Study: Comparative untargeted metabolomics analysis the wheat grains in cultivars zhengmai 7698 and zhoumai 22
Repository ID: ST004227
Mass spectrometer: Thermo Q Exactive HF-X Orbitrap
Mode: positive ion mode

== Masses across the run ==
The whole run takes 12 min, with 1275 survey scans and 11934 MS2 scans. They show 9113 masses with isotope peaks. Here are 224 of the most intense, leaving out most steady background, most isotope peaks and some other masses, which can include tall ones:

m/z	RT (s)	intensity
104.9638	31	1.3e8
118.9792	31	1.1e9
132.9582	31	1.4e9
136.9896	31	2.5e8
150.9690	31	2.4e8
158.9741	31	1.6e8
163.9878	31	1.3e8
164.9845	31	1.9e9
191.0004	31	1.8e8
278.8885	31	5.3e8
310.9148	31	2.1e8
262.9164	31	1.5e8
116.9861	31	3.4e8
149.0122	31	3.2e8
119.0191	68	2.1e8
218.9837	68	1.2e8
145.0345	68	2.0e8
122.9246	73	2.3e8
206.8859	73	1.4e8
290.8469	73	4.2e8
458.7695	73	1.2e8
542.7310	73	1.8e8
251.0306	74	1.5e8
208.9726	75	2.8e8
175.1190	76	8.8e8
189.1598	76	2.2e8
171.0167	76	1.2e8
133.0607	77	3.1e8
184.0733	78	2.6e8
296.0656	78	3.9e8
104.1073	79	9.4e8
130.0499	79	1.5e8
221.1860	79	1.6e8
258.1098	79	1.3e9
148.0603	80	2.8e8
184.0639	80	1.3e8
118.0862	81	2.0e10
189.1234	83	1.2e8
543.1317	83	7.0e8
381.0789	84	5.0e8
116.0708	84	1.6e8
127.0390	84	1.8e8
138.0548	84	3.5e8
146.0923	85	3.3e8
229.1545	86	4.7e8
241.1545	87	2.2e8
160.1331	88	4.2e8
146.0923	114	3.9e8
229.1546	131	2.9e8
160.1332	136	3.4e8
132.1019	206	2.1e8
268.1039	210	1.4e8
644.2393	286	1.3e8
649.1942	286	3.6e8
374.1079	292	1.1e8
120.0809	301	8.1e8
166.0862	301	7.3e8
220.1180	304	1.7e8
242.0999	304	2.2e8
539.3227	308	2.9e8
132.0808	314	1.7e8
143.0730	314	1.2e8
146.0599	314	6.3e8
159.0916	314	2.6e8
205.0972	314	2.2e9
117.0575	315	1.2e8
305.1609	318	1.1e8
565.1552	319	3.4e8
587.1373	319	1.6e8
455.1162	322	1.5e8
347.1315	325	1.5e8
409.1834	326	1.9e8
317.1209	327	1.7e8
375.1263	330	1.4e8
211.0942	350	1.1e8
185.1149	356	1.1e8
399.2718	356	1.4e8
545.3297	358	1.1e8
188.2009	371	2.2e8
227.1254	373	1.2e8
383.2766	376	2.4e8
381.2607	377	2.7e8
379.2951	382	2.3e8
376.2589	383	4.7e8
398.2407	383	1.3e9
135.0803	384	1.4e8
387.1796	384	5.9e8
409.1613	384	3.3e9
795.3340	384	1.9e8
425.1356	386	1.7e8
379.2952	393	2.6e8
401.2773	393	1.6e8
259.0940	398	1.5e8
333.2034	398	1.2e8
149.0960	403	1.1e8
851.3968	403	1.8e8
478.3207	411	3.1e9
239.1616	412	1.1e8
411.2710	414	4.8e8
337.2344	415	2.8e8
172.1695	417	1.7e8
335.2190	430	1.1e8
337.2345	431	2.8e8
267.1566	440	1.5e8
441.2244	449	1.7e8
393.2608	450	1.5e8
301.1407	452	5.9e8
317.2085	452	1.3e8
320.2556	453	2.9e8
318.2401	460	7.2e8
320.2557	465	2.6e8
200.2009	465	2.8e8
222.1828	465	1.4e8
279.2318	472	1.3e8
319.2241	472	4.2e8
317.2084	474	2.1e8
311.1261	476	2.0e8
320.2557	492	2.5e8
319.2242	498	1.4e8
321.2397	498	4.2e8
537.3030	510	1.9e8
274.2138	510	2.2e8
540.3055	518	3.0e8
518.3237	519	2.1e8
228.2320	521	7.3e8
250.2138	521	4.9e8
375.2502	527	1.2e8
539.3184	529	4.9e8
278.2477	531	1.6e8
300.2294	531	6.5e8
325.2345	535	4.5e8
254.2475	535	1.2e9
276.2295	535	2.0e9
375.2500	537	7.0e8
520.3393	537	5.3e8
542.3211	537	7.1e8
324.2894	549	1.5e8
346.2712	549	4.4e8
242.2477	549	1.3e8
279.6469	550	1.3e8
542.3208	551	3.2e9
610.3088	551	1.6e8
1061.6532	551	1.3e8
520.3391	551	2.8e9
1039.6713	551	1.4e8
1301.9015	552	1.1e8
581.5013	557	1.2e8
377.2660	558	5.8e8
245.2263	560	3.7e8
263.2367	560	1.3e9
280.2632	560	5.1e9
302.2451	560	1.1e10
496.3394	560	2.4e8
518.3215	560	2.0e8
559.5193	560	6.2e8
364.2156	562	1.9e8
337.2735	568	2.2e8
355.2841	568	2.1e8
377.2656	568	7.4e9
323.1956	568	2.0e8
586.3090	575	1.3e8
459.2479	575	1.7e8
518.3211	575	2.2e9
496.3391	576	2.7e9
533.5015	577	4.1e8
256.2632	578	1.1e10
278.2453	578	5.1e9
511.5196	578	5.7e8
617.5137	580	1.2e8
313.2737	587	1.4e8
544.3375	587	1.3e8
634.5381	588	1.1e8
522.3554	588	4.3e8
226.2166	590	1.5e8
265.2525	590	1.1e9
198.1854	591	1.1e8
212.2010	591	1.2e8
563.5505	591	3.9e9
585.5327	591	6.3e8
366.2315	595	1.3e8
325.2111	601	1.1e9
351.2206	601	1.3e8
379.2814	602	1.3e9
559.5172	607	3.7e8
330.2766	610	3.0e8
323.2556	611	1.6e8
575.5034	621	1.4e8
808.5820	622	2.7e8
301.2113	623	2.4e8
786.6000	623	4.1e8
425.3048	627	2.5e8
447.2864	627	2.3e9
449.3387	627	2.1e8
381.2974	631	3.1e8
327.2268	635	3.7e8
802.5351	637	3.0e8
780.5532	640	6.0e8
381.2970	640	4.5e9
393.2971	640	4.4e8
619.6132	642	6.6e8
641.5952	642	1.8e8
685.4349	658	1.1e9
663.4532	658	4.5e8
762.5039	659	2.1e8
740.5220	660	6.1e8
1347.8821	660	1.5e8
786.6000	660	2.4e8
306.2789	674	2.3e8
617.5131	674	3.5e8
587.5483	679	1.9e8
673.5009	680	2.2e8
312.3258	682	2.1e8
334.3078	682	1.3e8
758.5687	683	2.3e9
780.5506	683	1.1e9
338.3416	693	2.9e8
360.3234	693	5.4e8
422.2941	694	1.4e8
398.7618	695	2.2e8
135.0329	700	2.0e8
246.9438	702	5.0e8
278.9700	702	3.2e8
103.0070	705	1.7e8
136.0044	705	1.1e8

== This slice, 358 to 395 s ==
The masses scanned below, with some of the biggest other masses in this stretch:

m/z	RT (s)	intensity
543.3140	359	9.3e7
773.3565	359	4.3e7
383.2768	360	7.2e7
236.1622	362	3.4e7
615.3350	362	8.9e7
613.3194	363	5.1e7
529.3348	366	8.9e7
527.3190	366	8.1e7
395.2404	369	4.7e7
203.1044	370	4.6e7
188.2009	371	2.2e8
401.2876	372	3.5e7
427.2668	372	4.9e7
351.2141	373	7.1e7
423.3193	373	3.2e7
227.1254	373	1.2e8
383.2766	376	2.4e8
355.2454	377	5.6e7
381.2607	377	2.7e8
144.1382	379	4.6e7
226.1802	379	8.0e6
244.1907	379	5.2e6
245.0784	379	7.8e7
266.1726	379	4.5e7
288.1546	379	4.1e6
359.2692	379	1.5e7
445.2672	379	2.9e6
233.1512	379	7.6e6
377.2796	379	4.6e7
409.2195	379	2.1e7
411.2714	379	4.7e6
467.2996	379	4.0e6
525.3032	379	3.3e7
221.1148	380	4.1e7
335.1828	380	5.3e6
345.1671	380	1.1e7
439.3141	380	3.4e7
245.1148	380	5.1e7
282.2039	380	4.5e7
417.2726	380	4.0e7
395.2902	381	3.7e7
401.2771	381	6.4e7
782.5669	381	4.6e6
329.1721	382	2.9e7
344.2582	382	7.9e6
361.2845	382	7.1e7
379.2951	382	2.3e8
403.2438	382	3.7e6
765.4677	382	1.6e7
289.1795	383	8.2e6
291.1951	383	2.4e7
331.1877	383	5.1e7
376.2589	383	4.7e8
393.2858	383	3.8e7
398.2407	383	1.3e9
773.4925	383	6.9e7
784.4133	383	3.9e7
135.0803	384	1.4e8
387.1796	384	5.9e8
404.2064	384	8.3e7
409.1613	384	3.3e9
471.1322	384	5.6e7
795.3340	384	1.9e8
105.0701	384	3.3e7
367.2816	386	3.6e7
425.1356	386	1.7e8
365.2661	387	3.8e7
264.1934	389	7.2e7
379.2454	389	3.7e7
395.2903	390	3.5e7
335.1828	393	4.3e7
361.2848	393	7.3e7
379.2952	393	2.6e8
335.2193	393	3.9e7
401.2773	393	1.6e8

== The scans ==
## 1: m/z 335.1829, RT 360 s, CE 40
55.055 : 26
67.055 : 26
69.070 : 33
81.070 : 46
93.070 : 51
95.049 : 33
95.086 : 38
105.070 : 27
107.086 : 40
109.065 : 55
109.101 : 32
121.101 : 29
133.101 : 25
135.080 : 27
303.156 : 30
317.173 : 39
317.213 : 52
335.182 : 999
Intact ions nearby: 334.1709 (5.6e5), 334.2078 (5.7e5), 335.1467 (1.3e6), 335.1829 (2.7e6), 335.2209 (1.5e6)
Neutral losses: H2O to 317.173, CH4O to 303.156. By mass alone: 109.065 C7H9O+, 107.086 C8H11+, 95.086 C7H11+, 93.070 C7H9+, 81.070 C6H9+. No confident formula. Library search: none. The spectrum may be mixed.

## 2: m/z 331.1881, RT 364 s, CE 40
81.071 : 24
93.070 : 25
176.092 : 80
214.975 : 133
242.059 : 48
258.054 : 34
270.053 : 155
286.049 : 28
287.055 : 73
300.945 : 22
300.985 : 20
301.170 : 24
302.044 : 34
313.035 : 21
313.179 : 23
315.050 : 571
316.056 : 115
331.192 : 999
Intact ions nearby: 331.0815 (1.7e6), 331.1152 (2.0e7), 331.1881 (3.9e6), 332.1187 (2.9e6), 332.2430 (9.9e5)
Tentative composition C18H28NaO4+. This scan alone may not settle the call. The spectrum may be mixed.

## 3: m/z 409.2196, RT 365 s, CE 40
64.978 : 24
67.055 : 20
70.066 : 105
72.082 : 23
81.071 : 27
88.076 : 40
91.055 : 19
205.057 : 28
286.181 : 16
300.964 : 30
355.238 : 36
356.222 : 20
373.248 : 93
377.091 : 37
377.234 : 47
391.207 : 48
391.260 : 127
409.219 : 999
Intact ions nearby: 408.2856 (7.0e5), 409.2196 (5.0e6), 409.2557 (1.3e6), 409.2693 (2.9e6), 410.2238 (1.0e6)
By mass alone: 88.076 C4H10NO+, 81.071 C6H9+, 72.082 C4H10N+, 70.066 C4H8N+, 67.055 C5H7+. No confident formula. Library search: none. The spectrum may be mixed.

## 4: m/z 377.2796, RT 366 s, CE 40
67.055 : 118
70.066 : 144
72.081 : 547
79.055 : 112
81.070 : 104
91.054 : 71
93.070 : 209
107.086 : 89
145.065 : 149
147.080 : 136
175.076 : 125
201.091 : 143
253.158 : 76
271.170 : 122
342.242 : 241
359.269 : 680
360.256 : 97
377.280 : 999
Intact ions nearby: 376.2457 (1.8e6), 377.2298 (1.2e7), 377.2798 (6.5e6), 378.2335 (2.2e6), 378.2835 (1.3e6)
Neutral losses: H2O + NH3 to 342.242. Peaks explained: 342.242 C22H32NO2+, 72.081 C4H10N+. Likely formula C22H36N2O3 ([M+H]+, ion C22H37N2O3+). The spectrum may be mixed.

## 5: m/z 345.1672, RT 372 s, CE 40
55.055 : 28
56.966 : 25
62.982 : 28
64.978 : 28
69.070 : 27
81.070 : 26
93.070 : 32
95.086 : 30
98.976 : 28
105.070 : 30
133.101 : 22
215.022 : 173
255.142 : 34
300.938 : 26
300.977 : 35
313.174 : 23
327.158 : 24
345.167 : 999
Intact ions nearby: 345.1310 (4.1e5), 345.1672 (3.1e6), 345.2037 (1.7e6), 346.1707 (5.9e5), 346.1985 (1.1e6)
Neutral losses: H2O to 327.158. Fragment formulas: 105.070 C8H9+, 93.070 C7H9+. Tentative composition C18H26NaO5+.

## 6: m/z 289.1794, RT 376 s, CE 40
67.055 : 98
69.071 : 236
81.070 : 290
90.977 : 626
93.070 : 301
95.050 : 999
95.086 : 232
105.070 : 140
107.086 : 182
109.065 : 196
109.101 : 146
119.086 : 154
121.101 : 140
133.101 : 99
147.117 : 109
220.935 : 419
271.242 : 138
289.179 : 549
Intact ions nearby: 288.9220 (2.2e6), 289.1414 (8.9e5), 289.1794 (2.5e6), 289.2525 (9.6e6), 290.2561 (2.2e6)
Fragments: 109.065 C7H9O+, 95.086 C7H11+, 95.050 C6H7O+, 93.070 C7H9+, 81.070 C6H9+, 69.071 C5H9+. Tentative composition C18H25O3+. The spectrum may be mixed.
Chance of each structure for C18H24O3 [M+H]+:
- Estriol, CC12CCC3c4ccc(O)cc4CCC3C1CC(O)C2O, p=24%
- Hynapene B, CC1=C(C=CC=CC(=O)O)C2C(C)CC(C)CC2CC1=O, p=5%
- something else, p=71%

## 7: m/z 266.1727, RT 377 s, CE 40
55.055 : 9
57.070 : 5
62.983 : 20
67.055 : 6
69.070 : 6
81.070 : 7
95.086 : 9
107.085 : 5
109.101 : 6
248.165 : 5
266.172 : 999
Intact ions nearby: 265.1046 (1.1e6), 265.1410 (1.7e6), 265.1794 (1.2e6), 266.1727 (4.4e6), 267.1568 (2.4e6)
Likely formula C13H25NO3 ([M+Na]+, ion C13H25NNaO3+). This ion alone may not settle the call.

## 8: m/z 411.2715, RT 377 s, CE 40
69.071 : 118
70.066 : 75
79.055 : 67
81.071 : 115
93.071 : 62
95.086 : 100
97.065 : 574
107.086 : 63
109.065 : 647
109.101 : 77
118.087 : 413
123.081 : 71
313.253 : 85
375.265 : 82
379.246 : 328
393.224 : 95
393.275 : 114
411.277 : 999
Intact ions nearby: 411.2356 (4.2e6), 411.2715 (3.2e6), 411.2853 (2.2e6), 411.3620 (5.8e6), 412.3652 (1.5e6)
Neutral losses: CH4O to 379.246. By mass alone: 118.087 C5H12NO2+, 109.065 C7H9O+, 97.065 C6H9O+, 81.071 C6H9+, 69.071 C5H9+. No confident formula. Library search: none. The spectrum may be mixed.

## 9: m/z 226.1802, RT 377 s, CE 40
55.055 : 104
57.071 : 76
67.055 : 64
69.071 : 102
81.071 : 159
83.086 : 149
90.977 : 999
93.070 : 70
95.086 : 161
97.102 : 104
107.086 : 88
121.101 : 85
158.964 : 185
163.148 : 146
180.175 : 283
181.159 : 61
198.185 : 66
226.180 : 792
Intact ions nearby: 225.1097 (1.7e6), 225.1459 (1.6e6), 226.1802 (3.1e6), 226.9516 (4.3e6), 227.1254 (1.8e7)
Neutral losses: CH2O2 to 180.175. Fragments: 180.175 C12H22N+, 95.086 C7H11+. Tentative composition C13H24NO2+.

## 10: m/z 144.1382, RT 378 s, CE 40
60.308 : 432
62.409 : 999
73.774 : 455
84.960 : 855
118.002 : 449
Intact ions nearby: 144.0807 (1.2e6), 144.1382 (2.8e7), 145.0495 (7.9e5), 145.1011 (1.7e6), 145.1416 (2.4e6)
Tentative composition C8H18NO+. This scan alone may not settle the call. Much of the strong signal is not assigned to this ion.

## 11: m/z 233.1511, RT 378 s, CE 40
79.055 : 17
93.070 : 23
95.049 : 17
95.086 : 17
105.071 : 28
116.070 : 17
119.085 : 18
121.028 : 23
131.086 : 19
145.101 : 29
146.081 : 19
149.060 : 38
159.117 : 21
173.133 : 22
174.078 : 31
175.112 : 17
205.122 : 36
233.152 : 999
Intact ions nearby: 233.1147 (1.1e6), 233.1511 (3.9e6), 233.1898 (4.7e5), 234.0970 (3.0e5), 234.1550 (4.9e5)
Neutral losses: C3H9N to 174.078. By mass alone: 174.078 C8H8N5+, 159.117 C12H15+, 116.070 C5H10NO2+, 95.086 C7H11+, 93.070 C7H9+. No confident formula. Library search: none.

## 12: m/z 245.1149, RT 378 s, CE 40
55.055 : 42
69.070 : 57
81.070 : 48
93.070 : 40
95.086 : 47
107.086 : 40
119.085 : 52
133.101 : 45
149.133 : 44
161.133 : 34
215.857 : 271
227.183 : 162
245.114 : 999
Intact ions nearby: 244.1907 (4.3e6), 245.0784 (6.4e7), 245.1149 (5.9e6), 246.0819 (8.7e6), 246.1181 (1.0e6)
Tentative composition C13H18NaO3+. Possibly formed in the source. The spectrum may be mixed.

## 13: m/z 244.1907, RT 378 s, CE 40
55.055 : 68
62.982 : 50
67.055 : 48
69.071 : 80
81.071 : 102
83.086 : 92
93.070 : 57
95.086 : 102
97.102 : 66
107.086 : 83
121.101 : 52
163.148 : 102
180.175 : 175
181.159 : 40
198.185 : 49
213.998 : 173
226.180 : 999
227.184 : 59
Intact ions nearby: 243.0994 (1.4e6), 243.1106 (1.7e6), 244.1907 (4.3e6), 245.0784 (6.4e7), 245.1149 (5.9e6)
Elutes with scan 7, and the two masses fit one molecule, C13H25NO3, as [M+Na]+ there and [M+H]+ here. The ion is then C13H26NO3+.
Chance of each structure for C13H25NO3 [M+H]+:
- 13-amino-13-oxotridecanoic acid, NC(=O)CCCCCCCCCCCC(=O)O (in silico), p=21%
- something else, p=79%

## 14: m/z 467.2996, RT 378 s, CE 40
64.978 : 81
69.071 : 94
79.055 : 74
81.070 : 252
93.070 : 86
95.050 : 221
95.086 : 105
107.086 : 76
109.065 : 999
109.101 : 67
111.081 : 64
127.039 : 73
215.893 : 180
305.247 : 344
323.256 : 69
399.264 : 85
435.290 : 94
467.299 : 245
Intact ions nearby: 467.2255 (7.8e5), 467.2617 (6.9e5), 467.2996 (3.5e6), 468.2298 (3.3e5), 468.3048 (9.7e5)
Neutral losses: C6H10O5 to 305.247. Ranked ion formulas (unconfirmed): C26H43O7+ 0.68. The first would be C26H42O7 as [M+H]+. If C26H43O7+: peaks explained: 305.247 C20H33O2+, 109.065 C7H9O+, 95.086 C7H11+, 95.050 C6H7O+, 81.070 C6H9+, 69.071 C5H9+. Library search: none.

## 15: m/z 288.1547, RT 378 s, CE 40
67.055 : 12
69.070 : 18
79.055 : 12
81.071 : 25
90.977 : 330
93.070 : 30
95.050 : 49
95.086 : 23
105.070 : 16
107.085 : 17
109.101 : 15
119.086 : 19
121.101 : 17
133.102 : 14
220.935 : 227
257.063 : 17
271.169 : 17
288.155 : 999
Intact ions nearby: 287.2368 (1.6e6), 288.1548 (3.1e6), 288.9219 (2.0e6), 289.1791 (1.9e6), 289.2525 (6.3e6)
Comes out with scan 7, and together they fit one molecule, C13H25NO3, as [M+Na]+ there and [M+2Na-H]+ here. Without that clue: By mass alone: 119.086 C9H11+, 95.086 C7H11+, 95.050 C6H7O+, 93.070 C7H9+, 81.071 C6H9+. No confident formula. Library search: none.

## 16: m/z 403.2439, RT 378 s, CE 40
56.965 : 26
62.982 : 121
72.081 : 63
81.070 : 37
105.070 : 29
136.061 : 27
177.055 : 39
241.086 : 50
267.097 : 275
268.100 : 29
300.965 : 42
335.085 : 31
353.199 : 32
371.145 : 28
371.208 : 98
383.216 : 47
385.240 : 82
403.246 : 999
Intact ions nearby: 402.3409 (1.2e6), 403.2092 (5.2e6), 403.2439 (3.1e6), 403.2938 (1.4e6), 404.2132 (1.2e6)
By mass alone: 105.070 C8H9+, 81.070 C6H9+, 72.081 C4H10N+. No confident formula. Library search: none. The spectrum may be mixed.

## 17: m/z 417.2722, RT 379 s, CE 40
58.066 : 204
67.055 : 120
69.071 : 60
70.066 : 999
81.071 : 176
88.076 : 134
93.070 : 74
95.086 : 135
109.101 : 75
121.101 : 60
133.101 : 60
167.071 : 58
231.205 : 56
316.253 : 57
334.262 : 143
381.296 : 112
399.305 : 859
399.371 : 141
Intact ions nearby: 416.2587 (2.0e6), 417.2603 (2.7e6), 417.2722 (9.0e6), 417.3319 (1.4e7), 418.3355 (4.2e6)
Likely formula C22H38N2O4 ([M+Na]+, ion C22H38N2NaO4+). This ion alone may not settle the call. The spectrum may be mixed.

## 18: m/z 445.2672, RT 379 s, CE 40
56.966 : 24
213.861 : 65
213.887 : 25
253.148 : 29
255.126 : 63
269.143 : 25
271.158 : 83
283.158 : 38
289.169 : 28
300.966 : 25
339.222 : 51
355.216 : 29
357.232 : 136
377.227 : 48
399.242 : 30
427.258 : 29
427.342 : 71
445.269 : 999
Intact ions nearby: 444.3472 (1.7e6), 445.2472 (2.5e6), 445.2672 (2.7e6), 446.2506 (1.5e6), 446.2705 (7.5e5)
Tentative composition C23H38N2NaO5+. This ion alone may not settle the call. The spectrum may be mixed.

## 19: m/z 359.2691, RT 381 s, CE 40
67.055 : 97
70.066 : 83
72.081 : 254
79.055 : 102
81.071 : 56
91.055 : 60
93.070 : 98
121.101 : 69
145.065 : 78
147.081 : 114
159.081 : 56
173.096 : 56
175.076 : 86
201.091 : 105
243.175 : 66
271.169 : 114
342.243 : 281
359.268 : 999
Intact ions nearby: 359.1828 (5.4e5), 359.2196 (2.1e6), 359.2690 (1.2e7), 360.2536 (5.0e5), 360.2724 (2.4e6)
This mass peaks at the same time as that of scan 4, and the two masses fit one molecule, C22H36N2O3, as [M+H]+ there and [M+H-H2O]+ here. So this ion is probably C22H35N2O2+.

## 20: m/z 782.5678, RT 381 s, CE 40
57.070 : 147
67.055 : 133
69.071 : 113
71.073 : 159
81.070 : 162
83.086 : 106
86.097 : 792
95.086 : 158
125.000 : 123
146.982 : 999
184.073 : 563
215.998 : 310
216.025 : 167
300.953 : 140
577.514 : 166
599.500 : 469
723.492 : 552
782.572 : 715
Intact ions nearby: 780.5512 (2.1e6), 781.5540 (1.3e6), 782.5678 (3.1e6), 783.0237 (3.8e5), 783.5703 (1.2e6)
Fragments: 146.982 C2H5NaO4P+, 86.097 C5H12N+. Tentative composition C42H82NNaO8P+.

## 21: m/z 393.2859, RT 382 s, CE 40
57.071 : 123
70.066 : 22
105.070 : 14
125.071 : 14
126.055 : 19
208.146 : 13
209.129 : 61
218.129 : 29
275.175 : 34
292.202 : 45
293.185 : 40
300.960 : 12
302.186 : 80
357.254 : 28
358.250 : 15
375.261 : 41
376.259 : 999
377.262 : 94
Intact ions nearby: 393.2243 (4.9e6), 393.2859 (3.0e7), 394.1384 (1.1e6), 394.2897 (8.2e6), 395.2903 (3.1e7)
Neutral losses: NH3 to 376.259. Fragments: 376.259 C21H34N3O3+, 292.202 C16H26N3O2+, 209.129 C11H17N2O2+, 57.071 C4H9+. [M+NH4]+ of C21H33N3O3; best candidate, uncertain: CC(C)(C)C(=O)Nc1cc(NC(=O)C(C)(C)C)cc(NC(=O)C(C)(C)C)c1.
Chance of each structure for C21H33N3O3 [M+NH4]+:
- CC(C)(C)C(=O)Nc1cc(NC(=O)C(C)(C)C)cc(NC(=O)C(C)(C)C)c1, p=65%
- N-[3,5-bis(2-methylbutanoylamino)phenyl]-2-methylbutanamide, CCC(C)C(=O)Nc1cc(NC(=O)C(C)CC)cc(NC(=O)C(C)CC)c1, p=5%
- something else, p=30%

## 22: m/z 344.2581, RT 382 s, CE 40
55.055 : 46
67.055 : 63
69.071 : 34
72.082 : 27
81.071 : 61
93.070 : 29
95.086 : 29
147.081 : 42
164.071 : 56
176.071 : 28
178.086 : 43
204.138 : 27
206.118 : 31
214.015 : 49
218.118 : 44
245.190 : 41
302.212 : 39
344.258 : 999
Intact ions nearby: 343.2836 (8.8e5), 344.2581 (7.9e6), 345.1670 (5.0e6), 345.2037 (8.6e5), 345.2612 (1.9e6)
Neutral losses: C3H6 to 302.212. Tentative composition C22H34NO2+.

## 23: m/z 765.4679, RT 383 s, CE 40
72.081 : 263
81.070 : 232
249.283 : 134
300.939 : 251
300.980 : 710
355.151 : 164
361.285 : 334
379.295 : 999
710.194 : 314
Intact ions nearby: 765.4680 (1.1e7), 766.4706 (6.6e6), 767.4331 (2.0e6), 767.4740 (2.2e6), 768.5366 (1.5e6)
By mass alone: 81.070 C6H9+, 72.081 C4H10N+. No confident formula. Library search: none.

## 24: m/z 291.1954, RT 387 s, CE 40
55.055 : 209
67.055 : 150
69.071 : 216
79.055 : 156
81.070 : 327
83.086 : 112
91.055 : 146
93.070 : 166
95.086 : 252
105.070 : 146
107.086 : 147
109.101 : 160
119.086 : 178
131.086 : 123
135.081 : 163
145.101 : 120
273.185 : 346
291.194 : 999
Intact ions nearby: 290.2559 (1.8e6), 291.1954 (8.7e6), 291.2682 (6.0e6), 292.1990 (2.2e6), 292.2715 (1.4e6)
Assigned ions: 273.185 C18H25O2+, 81.070 C6H9+. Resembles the [M+H-H2O]+ spectrum of FA 18:3;O2 (m/z 293.2111); the precursor differs by -H2. Ion formula C18H27O3+. The formula is firmer than the structure.

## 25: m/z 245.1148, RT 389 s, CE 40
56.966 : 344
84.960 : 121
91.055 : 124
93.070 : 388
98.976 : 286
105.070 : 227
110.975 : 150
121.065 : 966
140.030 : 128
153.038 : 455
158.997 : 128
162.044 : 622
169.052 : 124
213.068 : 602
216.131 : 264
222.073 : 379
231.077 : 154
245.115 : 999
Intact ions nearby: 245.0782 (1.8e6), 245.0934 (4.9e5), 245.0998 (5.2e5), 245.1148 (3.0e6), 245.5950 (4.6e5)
By mass alone: 121.065 C8H9O+, 105.070 C8H9+, 93.070 C7H9+, 91.055 C7H7+. No confident formula. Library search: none. The spectrum may be mixed.

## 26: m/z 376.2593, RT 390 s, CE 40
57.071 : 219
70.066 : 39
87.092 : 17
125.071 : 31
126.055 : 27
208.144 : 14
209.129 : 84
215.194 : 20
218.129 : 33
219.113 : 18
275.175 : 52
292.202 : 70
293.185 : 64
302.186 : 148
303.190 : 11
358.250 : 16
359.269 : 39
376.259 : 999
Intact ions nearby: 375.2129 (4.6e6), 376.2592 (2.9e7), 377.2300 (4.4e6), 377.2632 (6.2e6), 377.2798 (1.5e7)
Elutes with scan 21, and the two masses fit one molecule, C21H33N3O3, as [M+NH4]+ there and [M+H]+ here. The ion is then C21H34N3O3+.

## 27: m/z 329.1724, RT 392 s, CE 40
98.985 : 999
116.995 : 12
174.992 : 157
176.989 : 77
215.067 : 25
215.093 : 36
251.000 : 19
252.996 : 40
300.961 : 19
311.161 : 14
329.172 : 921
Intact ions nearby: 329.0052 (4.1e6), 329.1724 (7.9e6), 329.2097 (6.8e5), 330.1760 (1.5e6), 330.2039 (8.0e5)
Ranked ion formulas (unconfirmed): C13H30O7P+ 0.48. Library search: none.

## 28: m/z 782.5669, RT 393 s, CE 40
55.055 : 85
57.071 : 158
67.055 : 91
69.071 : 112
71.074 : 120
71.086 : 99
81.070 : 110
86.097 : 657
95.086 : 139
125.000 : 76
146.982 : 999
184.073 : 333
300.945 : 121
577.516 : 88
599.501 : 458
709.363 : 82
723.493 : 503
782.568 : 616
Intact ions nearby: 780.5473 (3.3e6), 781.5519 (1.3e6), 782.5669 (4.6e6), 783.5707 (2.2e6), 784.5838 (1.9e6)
Peaks explained: 723.493 C39H73NaO8P+, 599.501 C37H68NaO4+, 146.982 C2H5NaO4P+, 86.097 C5H12N+. Tentative composition C42H82NNaO8P+.

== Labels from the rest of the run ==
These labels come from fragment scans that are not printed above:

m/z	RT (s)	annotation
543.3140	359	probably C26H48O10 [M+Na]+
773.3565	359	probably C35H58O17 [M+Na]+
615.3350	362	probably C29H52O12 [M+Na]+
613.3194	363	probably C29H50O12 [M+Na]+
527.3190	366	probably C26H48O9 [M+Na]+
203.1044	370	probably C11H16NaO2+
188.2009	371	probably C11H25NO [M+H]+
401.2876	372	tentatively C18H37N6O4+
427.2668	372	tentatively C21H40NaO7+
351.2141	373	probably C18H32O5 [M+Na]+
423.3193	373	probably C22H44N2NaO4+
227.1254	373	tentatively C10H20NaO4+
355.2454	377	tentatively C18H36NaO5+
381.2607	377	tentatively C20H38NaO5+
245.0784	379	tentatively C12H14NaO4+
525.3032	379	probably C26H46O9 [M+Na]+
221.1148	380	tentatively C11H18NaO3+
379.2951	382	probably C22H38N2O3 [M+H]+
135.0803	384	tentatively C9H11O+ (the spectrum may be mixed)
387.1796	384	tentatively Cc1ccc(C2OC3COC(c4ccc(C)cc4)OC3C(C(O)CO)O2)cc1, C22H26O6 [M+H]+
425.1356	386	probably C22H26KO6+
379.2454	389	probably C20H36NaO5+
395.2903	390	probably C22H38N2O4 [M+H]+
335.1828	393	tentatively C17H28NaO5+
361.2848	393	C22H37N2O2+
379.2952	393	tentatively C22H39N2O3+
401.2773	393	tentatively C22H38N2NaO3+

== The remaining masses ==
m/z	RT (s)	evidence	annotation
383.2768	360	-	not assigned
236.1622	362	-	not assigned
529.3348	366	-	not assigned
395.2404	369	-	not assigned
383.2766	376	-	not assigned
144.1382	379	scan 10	tentatively C8H18NO+ (the spectrum may be mixed)
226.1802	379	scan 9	tentatively C13H24NO2+
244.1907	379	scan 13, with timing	probably [M+H]+ of the molecule that gives 266.1726 (C13H25NO3)
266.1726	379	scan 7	probably C13H25NO3 [M+Na]+
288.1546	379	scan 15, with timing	probably [M+2Na-H]+ of the molecule that gives 266.1726 (C13H25NO3)
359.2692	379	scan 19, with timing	probably [M+H-H2O]+ of the molecule that gives 377.2796 (C22H36N2O3)
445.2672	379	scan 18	tentatively C23H38N2NaO5+ (the spectrum may be mixed)
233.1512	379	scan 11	not assigned
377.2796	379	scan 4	probably C22H36N2O3 [M+H]+ (the spectrum may be mixed)
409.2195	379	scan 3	not assigned
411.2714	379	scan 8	not assigned
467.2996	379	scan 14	not assigned
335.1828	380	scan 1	not assigned
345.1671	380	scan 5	tentatively C18H26NaO5+
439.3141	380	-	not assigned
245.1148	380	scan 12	tentatively C13H18NaO3+ (the spectrum may be mixed)
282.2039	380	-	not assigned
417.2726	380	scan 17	probably C22H38N2O4 [M+Na]+ (the spectrum may be mixed)
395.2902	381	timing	probably [M+H]+ of the molecule that gives 417.2726 (C22H38N2O4)
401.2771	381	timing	probably [M+Na]+ of the molecule that gives 379.2951 (C22H38N2O3)
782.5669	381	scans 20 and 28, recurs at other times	tentatively C42H82NNaO8P+ (perhaps background, or a peak's tail)
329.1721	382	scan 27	not assigned
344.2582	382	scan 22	tentatively C22H34NO2+
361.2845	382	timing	probably [M+H-H2O]+ of the molecule that gives 379.2951 (C22H38N2O3)
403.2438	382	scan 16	not assigned
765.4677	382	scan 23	not assigned
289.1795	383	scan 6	tentatively C18H25O3+ (the spectrum may be mixed)
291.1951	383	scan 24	C18H27O3+
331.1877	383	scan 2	tentatively C18H28NaO4+ (the spectrum may be mixed)
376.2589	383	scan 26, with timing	probably [M+H]+ of the molecule that gives 393.2858 (C21H33N3O3), usually a lab contaminant
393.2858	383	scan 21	tentatively CC(C)(C)C(=O)Nc1cc(NC(=O)C(C)(C)C)cc(NC(=O)C(C)(C)C)c1, C21H33N3O3 [M+NH4]+, usually a lab contaminant
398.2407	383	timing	probably [M+Na]+ of the molecule that gives 393.2858 (C21H33N3O3), usually a lab contaminant
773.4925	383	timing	probably [2M+Na]+ of the molecule that gives 393.2858 (C21H33N3O3), usually a lab contaminant
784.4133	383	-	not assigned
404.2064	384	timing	probably [M+NH4]+ of the molecule that gives 387.1796 (C22H26O6)
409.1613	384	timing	probably [M+Na]+ of the molecule that gives 387.1796 (C22H26O6)
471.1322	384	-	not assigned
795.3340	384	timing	probably [2M+Na]+ of the molecule that gives 387.1796 (C22H26O6)
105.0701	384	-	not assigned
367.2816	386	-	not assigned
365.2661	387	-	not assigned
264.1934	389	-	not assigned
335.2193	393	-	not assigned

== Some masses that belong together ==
- At 379 s, 3 masses probably come from one molecule, C13H25NO3: 266.1726 [M+Na]+, 244.1907 [M+H]+ and 288.1546 [M+2Na-H]+.
- At 379 s, 2 masses probably come from one molecule, C22H36N2O3: 377.2796 [M+H]+ and 359.2692 [M+H-H2O]+.
- At 380 s, 2 masses probably come from one molecule, C22H38N2O4: 417.2726 [M+Na]+ and 395.2902 [M+H]+.
- At 382 s, 3 masses probably come from one molecule, C22H38N2O3: 379.2951 [M+H]+, 401.2771 [M+Na]+ and 361.2845 [M+H-H2O]+.
- At 383 s, 4 masses probably come from one molecule, tentatively CC(C)(C)C(=O)Nc1cc(NC(=O)C(C)(C)C)cc(NC(=O)C(C)(C)C)c1 (C21H33N3O3), usually a lab contaminant: 393.2858 [M+NH4]+, 376.2589 [M+H]+, 398.2407 [M+Na]+ and 773.4925 [2M+Na]+.
- At 384 s, 4 masses probably come from one molecule, tentatively Cc1ccc(C2OC3COC(c4ccc(C)cc4)OC3C(C(O)CO)O2)cc1 (C22H26O6): 387.1796 [M+H]+, 409.1613 [M+Na]+, 404.2064 [M+NH4]+ and 795.3340 [2M+Na]+.